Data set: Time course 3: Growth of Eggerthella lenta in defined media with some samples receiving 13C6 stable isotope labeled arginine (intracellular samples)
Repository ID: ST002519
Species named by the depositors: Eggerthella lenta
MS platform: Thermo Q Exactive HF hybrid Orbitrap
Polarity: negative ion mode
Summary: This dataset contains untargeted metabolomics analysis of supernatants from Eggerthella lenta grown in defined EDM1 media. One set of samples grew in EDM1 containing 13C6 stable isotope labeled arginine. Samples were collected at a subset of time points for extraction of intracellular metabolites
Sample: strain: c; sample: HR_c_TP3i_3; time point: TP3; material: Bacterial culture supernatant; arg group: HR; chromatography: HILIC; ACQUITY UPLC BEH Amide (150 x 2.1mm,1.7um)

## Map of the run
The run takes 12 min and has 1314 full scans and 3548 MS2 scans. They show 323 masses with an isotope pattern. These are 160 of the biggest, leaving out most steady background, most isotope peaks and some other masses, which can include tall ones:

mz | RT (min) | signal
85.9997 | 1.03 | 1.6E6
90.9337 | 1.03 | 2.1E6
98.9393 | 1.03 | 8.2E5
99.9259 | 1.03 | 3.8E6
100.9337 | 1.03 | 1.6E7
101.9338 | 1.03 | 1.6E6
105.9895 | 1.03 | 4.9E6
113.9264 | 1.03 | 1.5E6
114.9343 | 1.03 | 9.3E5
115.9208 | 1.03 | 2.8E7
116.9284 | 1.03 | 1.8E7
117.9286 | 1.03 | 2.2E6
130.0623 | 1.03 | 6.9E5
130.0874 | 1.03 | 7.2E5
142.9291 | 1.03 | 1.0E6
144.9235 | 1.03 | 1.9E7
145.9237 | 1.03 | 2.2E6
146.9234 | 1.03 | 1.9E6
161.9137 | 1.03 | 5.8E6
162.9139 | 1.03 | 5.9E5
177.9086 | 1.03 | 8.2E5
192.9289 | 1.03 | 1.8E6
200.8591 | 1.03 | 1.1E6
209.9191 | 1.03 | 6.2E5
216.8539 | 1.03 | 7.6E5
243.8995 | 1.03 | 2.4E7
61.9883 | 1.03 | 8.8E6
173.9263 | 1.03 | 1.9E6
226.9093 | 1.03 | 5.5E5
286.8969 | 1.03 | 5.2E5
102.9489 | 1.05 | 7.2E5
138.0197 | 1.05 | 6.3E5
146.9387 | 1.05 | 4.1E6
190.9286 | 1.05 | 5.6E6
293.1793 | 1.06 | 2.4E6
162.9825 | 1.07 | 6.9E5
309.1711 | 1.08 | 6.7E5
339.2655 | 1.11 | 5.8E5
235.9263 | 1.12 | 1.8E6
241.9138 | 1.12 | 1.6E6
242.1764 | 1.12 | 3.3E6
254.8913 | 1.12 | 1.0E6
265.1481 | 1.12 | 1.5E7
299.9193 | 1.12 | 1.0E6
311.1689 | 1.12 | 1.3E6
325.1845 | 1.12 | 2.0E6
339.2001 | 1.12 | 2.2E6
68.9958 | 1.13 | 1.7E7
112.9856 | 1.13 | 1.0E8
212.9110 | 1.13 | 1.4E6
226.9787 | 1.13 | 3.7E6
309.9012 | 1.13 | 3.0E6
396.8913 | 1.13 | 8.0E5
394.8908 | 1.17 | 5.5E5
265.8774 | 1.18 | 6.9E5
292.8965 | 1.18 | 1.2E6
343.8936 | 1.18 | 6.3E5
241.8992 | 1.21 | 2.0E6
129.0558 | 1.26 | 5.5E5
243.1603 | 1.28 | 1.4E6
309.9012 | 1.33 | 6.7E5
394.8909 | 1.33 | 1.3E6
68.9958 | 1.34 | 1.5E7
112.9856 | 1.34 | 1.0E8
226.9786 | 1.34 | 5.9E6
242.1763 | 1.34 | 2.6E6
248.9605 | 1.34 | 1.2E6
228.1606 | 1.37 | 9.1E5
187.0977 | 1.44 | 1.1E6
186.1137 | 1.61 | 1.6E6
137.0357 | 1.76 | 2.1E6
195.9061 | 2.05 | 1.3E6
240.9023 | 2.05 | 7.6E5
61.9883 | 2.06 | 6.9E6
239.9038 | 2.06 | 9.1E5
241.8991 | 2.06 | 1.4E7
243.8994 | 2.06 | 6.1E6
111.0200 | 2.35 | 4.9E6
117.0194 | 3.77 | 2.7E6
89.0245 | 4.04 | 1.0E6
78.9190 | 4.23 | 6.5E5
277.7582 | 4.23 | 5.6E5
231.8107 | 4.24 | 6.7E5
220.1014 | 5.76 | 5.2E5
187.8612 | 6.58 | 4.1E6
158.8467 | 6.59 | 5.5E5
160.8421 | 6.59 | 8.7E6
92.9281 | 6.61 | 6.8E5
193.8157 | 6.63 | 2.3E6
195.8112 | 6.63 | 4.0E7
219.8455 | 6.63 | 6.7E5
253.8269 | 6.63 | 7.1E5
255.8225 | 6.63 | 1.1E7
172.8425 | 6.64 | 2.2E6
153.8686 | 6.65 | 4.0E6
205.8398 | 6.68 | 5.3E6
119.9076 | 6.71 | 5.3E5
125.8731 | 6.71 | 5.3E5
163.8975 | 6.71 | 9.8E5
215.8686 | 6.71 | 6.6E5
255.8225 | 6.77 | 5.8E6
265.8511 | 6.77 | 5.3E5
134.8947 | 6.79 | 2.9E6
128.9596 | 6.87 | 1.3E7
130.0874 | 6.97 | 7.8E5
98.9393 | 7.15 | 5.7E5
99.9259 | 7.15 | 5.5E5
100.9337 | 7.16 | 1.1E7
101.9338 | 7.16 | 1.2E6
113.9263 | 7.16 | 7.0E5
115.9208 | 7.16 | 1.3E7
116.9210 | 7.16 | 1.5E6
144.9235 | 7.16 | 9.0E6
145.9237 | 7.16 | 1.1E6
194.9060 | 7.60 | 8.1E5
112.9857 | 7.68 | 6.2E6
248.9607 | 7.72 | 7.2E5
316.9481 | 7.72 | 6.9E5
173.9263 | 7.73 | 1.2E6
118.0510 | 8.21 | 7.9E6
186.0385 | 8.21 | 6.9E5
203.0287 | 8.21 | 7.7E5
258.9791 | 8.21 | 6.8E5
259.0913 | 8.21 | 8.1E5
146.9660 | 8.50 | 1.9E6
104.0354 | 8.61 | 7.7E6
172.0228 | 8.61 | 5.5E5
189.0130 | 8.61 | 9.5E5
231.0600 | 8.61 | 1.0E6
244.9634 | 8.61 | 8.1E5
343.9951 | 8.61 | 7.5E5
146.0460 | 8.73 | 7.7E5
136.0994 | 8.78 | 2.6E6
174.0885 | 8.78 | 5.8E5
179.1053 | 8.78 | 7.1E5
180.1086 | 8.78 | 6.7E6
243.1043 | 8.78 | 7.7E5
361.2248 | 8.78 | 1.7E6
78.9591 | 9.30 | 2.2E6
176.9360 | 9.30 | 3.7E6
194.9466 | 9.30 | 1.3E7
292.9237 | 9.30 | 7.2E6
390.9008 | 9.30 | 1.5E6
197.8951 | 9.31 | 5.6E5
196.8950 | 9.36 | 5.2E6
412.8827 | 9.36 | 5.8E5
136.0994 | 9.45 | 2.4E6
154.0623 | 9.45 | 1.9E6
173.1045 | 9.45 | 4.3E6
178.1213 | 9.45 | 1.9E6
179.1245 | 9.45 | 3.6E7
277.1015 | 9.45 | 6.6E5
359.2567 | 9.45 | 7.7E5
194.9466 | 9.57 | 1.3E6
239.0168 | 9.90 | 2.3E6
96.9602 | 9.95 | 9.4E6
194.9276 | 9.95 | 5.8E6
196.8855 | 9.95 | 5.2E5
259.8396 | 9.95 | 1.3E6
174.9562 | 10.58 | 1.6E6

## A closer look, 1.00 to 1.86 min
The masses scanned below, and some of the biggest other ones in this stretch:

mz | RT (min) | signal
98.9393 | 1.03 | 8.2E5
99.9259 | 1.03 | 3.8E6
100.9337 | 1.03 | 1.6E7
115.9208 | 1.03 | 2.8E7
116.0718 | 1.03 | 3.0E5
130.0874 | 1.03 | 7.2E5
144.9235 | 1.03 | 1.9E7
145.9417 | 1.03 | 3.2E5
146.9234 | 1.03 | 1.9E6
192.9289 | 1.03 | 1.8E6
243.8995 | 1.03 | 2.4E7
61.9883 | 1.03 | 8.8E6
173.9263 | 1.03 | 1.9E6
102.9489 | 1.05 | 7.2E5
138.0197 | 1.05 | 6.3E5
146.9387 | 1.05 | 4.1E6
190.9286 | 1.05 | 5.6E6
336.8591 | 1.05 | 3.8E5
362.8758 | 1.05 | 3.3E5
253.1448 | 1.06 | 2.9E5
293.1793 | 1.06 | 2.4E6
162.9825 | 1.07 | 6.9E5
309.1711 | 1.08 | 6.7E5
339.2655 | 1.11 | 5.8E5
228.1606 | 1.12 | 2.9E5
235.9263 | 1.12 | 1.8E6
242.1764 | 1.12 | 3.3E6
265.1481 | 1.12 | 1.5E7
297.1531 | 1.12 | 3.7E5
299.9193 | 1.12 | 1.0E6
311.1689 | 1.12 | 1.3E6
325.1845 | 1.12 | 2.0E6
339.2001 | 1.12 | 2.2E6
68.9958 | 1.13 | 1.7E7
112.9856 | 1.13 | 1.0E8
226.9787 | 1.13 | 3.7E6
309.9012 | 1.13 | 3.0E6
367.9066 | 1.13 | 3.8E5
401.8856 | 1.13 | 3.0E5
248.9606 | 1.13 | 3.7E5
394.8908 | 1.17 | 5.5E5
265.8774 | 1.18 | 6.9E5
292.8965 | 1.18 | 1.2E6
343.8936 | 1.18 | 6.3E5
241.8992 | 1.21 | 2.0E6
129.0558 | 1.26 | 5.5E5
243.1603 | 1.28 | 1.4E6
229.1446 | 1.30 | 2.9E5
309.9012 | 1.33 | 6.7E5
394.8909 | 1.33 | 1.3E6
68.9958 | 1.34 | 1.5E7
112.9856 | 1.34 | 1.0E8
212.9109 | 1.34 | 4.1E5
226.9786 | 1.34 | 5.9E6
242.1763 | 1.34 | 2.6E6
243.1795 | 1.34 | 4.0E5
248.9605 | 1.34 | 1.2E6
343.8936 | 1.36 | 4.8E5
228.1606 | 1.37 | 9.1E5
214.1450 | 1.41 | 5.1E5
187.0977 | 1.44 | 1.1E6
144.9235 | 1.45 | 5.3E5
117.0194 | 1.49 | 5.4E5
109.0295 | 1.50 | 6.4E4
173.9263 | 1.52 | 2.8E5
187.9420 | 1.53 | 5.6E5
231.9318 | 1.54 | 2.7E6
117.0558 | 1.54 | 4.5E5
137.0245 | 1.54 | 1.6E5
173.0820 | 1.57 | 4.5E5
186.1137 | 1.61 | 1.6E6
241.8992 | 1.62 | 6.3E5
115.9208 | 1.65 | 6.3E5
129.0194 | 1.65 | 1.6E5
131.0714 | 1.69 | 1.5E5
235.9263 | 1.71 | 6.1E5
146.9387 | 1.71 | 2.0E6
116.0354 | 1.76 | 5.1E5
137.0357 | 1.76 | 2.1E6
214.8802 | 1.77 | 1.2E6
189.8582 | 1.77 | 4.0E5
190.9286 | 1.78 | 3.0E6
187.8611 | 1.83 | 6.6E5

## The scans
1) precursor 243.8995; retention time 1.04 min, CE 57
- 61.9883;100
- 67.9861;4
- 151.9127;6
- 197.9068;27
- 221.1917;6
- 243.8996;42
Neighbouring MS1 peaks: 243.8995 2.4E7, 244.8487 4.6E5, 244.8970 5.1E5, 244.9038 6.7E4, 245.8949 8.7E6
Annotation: Reads as inorganic or metal-containing ion. This scan alone may not settle the call.

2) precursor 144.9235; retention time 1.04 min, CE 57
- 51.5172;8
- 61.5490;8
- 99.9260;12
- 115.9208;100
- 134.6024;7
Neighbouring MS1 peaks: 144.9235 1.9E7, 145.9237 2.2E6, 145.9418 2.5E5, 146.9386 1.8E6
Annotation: Reads as inorganic or metal-containing ion.

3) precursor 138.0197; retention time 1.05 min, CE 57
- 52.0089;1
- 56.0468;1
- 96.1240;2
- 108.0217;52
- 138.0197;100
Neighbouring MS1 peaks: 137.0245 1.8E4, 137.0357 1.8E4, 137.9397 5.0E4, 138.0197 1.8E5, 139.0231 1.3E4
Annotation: C6H4NO3-; most likely C6H5NO3 as [M-H]-. No structure assigned.

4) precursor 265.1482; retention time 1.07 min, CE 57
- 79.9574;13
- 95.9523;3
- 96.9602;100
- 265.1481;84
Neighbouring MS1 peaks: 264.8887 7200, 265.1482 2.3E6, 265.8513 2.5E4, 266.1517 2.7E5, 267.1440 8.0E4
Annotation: [M-H]- of C12H26O4S: Dodecyl sulfate, CCCCCCCCCCCCOS(=O)(=O)O, or an isomer much like it. Class: Organic sulfuric acids and derivatives.
Peaks:
  96.9602 = HO4S- (loss of C12H24)
  265.1481 = C12H25O4S- (precursor)

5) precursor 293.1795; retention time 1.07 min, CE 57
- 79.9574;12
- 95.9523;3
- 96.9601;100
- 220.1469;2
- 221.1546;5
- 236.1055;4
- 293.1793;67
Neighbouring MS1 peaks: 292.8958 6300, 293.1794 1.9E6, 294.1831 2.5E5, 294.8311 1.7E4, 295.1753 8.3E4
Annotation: [M-H]- of C14H30O4S; a weak lead is Myristyl sulfate, CCCCCCCCCCCCCCOS(=O)(=O)O or something close to it. Class: Organic sulfuric acids and derivatives.
Peaks:
  96.9601 = HO4S- (loss of C14H28)
  221.1546 = C14H21O2-
  293.1793 = C14H29O4S- (precursor)

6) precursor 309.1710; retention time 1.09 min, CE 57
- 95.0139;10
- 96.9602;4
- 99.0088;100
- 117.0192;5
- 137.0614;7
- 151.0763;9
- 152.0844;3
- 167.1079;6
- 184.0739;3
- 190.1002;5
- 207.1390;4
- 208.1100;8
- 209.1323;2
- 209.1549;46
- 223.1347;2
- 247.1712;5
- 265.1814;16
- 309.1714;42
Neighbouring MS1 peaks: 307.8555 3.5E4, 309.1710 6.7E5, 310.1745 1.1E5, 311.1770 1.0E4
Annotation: The ion is C17H25O5-.
Peaks:
  95.0139 = C5H3O2-
  99.0088 = C4H3O3-
  117.0192 = C4H5O4- (loss of C13H20O)
  137.0614 = C8H9O2- (loss of C9H16O3)
  151.0763 = C9H11O2- (loss of C8H14O3)
  167.1079 = C10H15O2- (loss of C7H10O3)
  209.1549 = C13H21O2- (loss of C4H4O3)
  247.1712 = C16H23O2- (loss of CH2O3)
  265.1814 = C16H25O3- (loss of CO2)
  309.1714 = C17H25O5- (precursor)

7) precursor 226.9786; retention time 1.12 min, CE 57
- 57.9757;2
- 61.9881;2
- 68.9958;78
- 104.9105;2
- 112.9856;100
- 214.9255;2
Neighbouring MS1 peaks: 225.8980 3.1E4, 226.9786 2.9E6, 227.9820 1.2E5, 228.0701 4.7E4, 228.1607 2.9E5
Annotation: The ion is C4HF6O4-.
Peaks:
  68.9958 = CF3- (loss of C3HF3O4)
  112.9856 = C2F3O2- (loss of C2HF3O2)

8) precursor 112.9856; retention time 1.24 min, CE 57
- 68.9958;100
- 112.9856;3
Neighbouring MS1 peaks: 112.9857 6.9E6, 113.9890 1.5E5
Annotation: Likely Trifluoroacetic acid, O=C(O)C(F)(F)F (C2HF3O2, [M-H]-). This scan alone may not settle the call.
Structure candidates for C2HF3O2 [M-H]-, most likely first:
  Trifluoroacetic acid, O=C(O)C(F)(F)F: 0.72
  not listed: 0.28
Peaks:
  68.9958 = CF3- (loss of CO2)
  112.9856 = C2F3O2- (precursor)

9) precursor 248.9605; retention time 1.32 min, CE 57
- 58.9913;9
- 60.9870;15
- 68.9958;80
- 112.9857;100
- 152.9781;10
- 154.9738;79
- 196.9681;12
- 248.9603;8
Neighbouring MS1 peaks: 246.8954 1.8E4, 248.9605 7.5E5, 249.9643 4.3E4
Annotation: Appears at about the same time as scan 8, and together they fit one molecule, C2HF3O2, as [M-H]- there and [2M+Na-2H]- here. So this ion is probably C4F6NaO4-.
Peaks:
  68.9958 = CF3- (loss of C3F3NaO4)
  112.9857 = C2F3O2- (loss of C2F3NaO2)
  154.9738 = C2F4NaO2- (loss of C2F2O2)
  248.9603 = C4F6NaO4- (precursor)

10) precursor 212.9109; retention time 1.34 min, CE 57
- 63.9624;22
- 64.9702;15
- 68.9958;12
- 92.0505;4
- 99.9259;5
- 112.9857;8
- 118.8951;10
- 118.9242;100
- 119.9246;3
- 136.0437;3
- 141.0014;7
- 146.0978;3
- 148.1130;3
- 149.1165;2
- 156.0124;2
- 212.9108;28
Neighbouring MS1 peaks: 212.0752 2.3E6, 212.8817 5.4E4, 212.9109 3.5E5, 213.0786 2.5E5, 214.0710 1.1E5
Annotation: Reads as inorganic or metal-containing ion.

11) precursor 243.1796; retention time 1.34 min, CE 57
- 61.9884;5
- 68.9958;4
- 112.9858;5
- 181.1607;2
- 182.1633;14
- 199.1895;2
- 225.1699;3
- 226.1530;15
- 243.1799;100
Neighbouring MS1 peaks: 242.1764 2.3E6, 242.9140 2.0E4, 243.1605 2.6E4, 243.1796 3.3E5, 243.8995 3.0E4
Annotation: Tentative composition C13H24NO3-. What was isolated is the M+1 isotope of that ion.

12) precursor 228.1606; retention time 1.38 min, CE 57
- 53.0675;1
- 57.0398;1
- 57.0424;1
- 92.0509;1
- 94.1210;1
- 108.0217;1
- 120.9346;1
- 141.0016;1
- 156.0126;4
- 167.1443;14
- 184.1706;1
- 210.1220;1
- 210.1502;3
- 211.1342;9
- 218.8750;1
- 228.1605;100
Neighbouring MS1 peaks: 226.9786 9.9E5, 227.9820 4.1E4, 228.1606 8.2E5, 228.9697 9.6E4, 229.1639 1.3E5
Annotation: C12H22NO3-; most likely C12H23NO3 as [M-H]-. No structure assigned.
Structure candidates for C12H23NO3 [M-H]-, most likely first:
  12-amino-12-oxododecanoic acid, NC(=O)CCCCCCCCCCC(=O)O (in silico): 0.17
  not listed: 0.83
Peaks:
  92.0509 = C6H6N-
  167.1443 = C11H19O- (loss of CH3NO2)
  184.1706 = C11H22NO- (loss of CO2)
  210.1502 = C12H20NO2- (loss of H2O)
  211.1342 = C12H19O3- (loss of NH3)
  228.1605 = C12H22NO3- (precursor)

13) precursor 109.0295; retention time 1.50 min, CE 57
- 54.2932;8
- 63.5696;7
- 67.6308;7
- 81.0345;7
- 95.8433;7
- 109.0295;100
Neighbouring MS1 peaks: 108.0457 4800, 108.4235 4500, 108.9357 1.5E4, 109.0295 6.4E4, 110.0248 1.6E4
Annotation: The ion is C6H5O2-. This scan alone may not settle the call.

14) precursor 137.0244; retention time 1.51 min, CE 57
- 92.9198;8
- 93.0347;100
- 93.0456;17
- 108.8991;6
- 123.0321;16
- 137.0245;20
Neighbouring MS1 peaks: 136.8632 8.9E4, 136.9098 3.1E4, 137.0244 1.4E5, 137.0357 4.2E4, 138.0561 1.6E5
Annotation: The ion is C7H5O3-.
Peaks:
  93.0347 = C6H5O- (loss of CO2)
  137.0245 = C7H5O3- (precursor)

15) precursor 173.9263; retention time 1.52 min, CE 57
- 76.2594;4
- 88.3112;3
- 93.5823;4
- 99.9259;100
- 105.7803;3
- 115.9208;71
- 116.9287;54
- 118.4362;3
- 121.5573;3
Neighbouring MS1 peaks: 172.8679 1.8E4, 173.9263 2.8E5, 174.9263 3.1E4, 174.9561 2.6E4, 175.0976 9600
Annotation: Reads as metal adduct ion.

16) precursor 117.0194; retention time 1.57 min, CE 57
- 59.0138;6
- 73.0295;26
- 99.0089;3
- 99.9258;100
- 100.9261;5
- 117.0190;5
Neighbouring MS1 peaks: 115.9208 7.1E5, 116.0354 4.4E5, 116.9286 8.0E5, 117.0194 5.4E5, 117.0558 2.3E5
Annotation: The ion is C4H5O4-. The spectrum may be mixed.

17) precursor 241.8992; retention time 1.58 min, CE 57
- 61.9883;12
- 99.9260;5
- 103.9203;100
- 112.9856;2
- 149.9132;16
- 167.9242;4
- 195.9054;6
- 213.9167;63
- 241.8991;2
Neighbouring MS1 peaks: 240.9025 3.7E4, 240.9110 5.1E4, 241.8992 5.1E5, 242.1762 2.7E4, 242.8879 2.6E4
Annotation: Reads as inorganic or metal-containing ion.

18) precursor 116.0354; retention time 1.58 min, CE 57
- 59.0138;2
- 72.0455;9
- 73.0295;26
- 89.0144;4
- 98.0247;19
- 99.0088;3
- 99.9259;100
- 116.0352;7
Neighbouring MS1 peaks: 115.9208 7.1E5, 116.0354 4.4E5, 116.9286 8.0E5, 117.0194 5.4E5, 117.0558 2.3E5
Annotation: The ion is C4H6NO3-. Much of the strong signal is not assigned to this ion. The spectrum may be mixed.

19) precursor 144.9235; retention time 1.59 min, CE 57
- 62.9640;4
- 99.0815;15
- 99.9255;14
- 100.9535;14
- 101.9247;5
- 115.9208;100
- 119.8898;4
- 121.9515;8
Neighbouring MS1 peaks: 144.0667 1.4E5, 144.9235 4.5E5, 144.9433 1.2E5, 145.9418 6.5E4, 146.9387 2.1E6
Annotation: Reads as inorganic or metal-containing ion.

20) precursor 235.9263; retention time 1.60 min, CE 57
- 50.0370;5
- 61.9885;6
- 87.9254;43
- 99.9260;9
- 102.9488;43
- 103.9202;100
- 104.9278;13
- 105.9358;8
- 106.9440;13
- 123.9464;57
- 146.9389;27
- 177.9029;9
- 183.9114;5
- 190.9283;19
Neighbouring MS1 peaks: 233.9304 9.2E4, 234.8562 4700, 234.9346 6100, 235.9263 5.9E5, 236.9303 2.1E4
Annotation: Reads as inorganic or metal-containing ion.

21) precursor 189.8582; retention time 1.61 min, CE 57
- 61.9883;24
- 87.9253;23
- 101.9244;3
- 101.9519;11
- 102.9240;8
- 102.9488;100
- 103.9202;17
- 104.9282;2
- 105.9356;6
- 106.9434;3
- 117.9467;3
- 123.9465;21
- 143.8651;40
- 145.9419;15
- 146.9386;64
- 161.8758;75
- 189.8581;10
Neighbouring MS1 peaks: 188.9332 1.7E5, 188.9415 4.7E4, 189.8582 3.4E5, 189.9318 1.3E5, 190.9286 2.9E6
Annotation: Reads as inorganic or metal-containing ion.

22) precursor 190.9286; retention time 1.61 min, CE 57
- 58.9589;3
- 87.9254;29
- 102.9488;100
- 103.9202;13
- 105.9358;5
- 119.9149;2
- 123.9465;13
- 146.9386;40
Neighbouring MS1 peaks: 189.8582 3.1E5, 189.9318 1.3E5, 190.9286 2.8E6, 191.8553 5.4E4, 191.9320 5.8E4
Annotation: Reads as inorganic or metal-containing ion.

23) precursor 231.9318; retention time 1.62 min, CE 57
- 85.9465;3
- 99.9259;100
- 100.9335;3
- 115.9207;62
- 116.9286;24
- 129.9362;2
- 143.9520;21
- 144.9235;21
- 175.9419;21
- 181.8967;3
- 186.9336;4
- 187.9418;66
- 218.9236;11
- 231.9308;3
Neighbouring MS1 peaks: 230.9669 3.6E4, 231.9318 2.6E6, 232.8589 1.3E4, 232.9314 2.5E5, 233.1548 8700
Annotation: Reads as inorganic or metal-containing ion.

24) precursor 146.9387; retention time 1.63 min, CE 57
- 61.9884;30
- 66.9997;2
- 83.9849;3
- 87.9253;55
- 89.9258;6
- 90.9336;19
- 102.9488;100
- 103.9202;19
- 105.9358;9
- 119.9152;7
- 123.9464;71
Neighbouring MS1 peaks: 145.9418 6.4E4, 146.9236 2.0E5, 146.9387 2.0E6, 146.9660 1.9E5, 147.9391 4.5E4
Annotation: Reads as inorganic or metal-containing ion.

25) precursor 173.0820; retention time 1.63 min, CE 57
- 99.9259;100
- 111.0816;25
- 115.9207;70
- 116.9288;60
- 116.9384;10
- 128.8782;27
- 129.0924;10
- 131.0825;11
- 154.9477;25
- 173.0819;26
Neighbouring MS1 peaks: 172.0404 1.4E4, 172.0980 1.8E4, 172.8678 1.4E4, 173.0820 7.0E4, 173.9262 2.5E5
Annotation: C8H13O4-; most likely C8H14O4 as [M-H]-. No structure assigned. Much of the strong signal is not assigned to this ion.

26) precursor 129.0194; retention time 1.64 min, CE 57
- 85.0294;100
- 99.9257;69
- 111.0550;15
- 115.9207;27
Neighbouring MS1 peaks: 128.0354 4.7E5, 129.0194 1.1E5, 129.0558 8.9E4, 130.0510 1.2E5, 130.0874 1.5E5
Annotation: C5H5O4-; most likely C5H6O4 as [M-H]-. No structure assigned. Much of the strong signal is not assigned to this ion. The spectrum may be mixed.

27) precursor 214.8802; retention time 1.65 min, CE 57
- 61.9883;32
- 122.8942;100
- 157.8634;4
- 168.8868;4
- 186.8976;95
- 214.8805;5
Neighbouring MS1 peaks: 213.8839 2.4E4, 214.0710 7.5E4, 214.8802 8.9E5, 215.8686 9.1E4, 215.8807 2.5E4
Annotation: Reads as inorganic or metal-containing ion.

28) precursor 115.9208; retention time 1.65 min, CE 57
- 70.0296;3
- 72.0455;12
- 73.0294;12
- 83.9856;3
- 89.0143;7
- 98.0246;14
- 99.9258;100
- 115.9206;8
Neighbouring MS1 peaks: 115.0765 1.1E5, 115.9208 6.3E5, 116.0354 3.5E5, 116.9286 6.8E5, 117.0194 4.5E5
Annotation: No formula scored well. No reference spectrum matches.

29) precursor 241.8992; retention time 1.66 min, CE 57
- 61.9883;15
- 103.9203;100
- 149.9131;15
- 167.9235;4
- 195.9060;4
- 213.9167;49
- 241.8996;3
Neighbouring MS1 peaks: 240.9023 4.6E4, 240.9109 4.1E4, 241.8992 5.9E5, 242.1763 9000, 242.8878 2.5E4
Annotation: Reads as inorganic or metal-containing ion.

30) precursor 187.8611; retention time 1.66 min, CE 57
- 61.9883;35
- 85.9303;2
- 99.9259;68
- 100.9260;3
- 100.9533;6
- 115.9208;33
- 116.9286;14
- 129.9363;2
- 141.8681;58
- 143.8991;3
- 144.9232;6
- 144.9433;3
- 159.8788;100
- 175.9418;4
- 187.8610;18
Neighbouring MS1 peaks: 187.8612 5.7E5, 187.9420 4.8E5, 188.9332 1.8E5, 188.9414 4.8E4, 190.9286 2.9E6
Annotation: Reads as inorganic or metal-containing ion.

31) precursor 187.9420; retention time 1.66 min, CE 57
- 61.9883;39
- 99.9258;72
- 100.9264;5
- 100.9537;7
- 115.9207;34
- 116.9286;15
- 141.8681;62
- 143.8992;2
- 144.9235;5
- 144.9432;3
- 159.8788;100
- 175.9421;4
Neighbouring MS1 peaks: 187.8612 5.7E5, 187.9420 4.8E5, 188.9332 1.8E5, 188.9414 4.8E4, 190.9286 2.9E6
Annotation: Reads as inorganic or metal-containing ion. The spectrum may be mixed.

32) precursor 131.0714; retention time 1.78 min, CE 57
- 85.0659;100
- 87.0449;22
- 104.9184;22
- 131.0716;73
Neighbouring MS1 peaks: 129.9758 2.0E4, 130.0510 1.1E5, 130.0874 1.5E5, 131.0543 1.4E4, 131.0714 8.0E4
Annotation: The ion is C6H11O3-.
Peaks:
  85.0659 = C5H9O- (loss of CH2O2)
  87.0449 = C4H7O2- (loss of C2H4O)
  131.0716 = C6H11O3- (precursor)

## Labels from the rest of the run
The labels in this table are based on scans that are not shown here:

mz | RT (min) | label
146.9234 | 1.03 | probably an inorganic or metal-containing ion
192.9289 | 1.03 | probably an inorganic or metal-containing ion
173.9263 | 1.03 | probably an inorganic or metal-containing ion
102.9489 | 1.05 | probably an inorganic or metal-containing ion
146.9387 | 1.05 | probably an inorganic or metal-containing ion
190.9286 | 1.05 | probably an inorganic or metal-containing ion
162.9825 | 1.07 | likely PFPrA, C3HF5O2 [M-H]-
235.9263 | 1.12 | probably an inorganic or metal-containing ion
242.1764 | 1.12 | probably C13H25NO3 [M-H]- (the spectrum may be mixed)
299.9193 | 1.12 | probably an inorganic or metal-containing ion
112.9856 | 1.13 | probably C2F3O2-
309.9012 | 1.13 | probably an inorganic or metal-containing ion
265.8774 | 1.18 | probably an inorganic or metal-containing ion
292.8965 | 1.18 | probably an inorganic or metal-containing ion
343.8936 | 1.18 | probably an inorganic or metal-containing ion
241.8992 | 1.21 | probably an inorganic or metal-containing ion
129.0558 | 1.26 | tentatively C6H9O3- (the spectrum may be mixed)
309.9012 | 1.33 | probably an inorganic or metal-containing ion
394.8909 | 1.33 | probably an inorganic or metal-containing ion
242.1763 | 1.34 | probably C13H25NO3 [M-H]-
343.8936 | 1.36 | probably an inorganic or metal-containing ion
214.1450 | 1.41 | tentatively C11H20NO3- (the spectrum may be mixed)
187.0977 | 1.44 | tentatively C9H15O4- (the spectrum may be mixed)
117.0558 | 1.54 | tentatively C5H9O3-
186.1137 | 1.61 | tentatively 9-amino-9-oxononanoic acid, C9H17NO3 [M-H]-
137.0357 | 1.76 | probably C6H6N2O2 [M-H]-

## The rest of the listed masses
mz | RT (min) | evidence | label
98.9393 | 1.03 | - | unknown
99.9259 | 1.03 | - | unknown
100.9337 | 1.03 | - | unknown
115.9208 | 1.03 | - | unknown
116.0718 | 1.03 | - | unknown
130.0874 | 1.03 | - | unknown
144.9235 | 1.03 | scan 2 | probably an inorganic or metal-containing ion
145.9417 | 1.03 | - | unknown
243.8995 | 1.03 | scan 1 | probably an inorganic or metal-containing ion
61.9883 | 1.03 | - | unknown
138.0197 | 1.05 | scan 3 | probably C6H5NO3 [M-H]-
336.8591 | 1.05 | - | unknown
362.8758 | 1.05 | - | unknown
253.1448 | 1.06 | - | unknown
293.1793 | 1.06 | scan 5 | tentatively Myristyl sulfate or an isomer, C14H30O4S [M-H]-, usually a lab contaminant
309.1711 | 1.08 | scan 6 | C17H25O5-
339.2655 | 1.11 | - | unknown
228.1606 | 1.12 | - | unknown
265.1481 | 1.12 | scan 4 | Dodecyl sulfate or an isomer, C12H26O4S [M-H]-, usually a lab contaminant
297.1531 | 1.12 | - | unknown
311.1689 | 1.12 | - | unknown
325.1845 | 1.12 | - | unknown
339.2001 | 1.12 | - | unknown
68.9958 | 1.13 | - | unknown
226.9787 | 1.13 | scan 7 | C4HF6O4-
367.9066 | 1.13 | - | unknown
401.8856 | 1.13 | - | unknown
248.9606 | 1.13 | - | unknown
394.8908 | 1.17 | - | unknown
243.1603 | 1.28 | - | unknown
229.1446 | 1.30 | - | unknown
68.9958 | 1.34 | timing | probably an in-source fragment of the molecule that gives 112.9856 (likely Trifluoroacetic acid), usually a lab contaminant
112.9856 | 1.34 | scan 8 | likely Trifluoroacetic acid, C2HF3O2 [M-H]-, usually a lab contaminant
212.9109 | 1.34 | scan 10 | probably an inorganic or metal-containing ion
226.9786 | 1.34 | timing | probably [2M-H]- of the molecule that gives 112.9856 (likely Trifluoroacetic acid), usually a lab contaminant
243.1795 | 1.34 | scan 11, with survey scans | probably an isotope peak of 242.1763
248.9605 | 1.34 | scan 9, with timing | probably [2M+Na-2H]- of the molecule that gives 112.9856 (likely Trifluoroacetic acid), usually a lab contaminant
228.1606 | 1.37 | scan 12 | probably C12H23NO3 [M-H]-
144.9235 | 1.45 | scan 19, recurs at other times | probably an inorganic or metal-containing ion (perhaps background, or a peak's tail)
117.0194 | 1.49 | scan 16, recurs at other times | probably C4H5O4- (the spectrum may be mixed) (perhaps background, or a peak's tail)
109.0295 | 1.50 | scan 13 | probably C6H5O2-
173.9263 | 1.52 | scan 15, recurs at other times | probably a metal adduct ion (perhaps background, or a peak's tail)
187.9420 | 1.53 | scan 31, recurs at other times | probably an inorganic or metal-containing ion (perhaps background, or a peak's tail)
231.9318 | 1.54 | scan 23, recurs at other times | probably an inorganic or metal-containing ion (perhaps background, or a peak's tail)
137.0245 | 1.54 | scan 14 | C7H5O3-
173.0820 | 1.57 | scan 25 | probably C8H14O4 [M-H]- (the spectrum may be mixed)
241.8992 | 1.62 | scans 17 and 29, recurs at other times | probably an inorganic or metal-containing ion (perhaps background, or a peak's tail)
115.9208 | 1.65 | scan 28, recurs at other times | unknown (perhaps background, or a peak's tail)
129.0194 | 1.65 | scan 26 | probably C5H6O4 [M-H]- (the spectrum may be mixed)
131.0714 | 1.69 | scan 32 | C6H11O3-
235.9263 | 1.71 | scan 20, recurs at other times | probably an inorganic or metal-containing ion (perhaps background, or a peak's tail)
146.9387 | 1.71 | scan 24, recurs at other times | probably an inorganic or metal-containing ion (perhaps background, or a peak's tail)
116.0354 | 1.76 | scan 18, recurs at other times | probably C4H6NO3- (the spectrum may be mixed) (perhaps background, or a peak's tail)
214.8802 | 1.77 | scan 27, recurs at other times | probably an inorganic or metal-containing ion (perhaps background, or a peak's tail)
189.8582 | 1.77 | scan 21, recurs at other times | probably an inorganic or metal-containing ion (perhaps background, or a peak's tail)
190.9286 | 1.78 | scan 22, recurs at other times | probably an inorganic or metal-containing ion (perhaps background, or a peak's tail)
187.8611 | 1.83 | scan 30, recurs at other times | probably an inorganic or metal-containing ion (perhaps background, or a peak's tail)

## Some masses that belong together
- At 1.34 min, 4 masses probably come from one molecule, likely Trifluoroacetic acid (C2HF3O2), usually a lab contaminant: 112.9856 [M-H]-, 226.9786 [2M-H]-, 248.9605 [2M+Na-2H]- and 68.9958 fragment.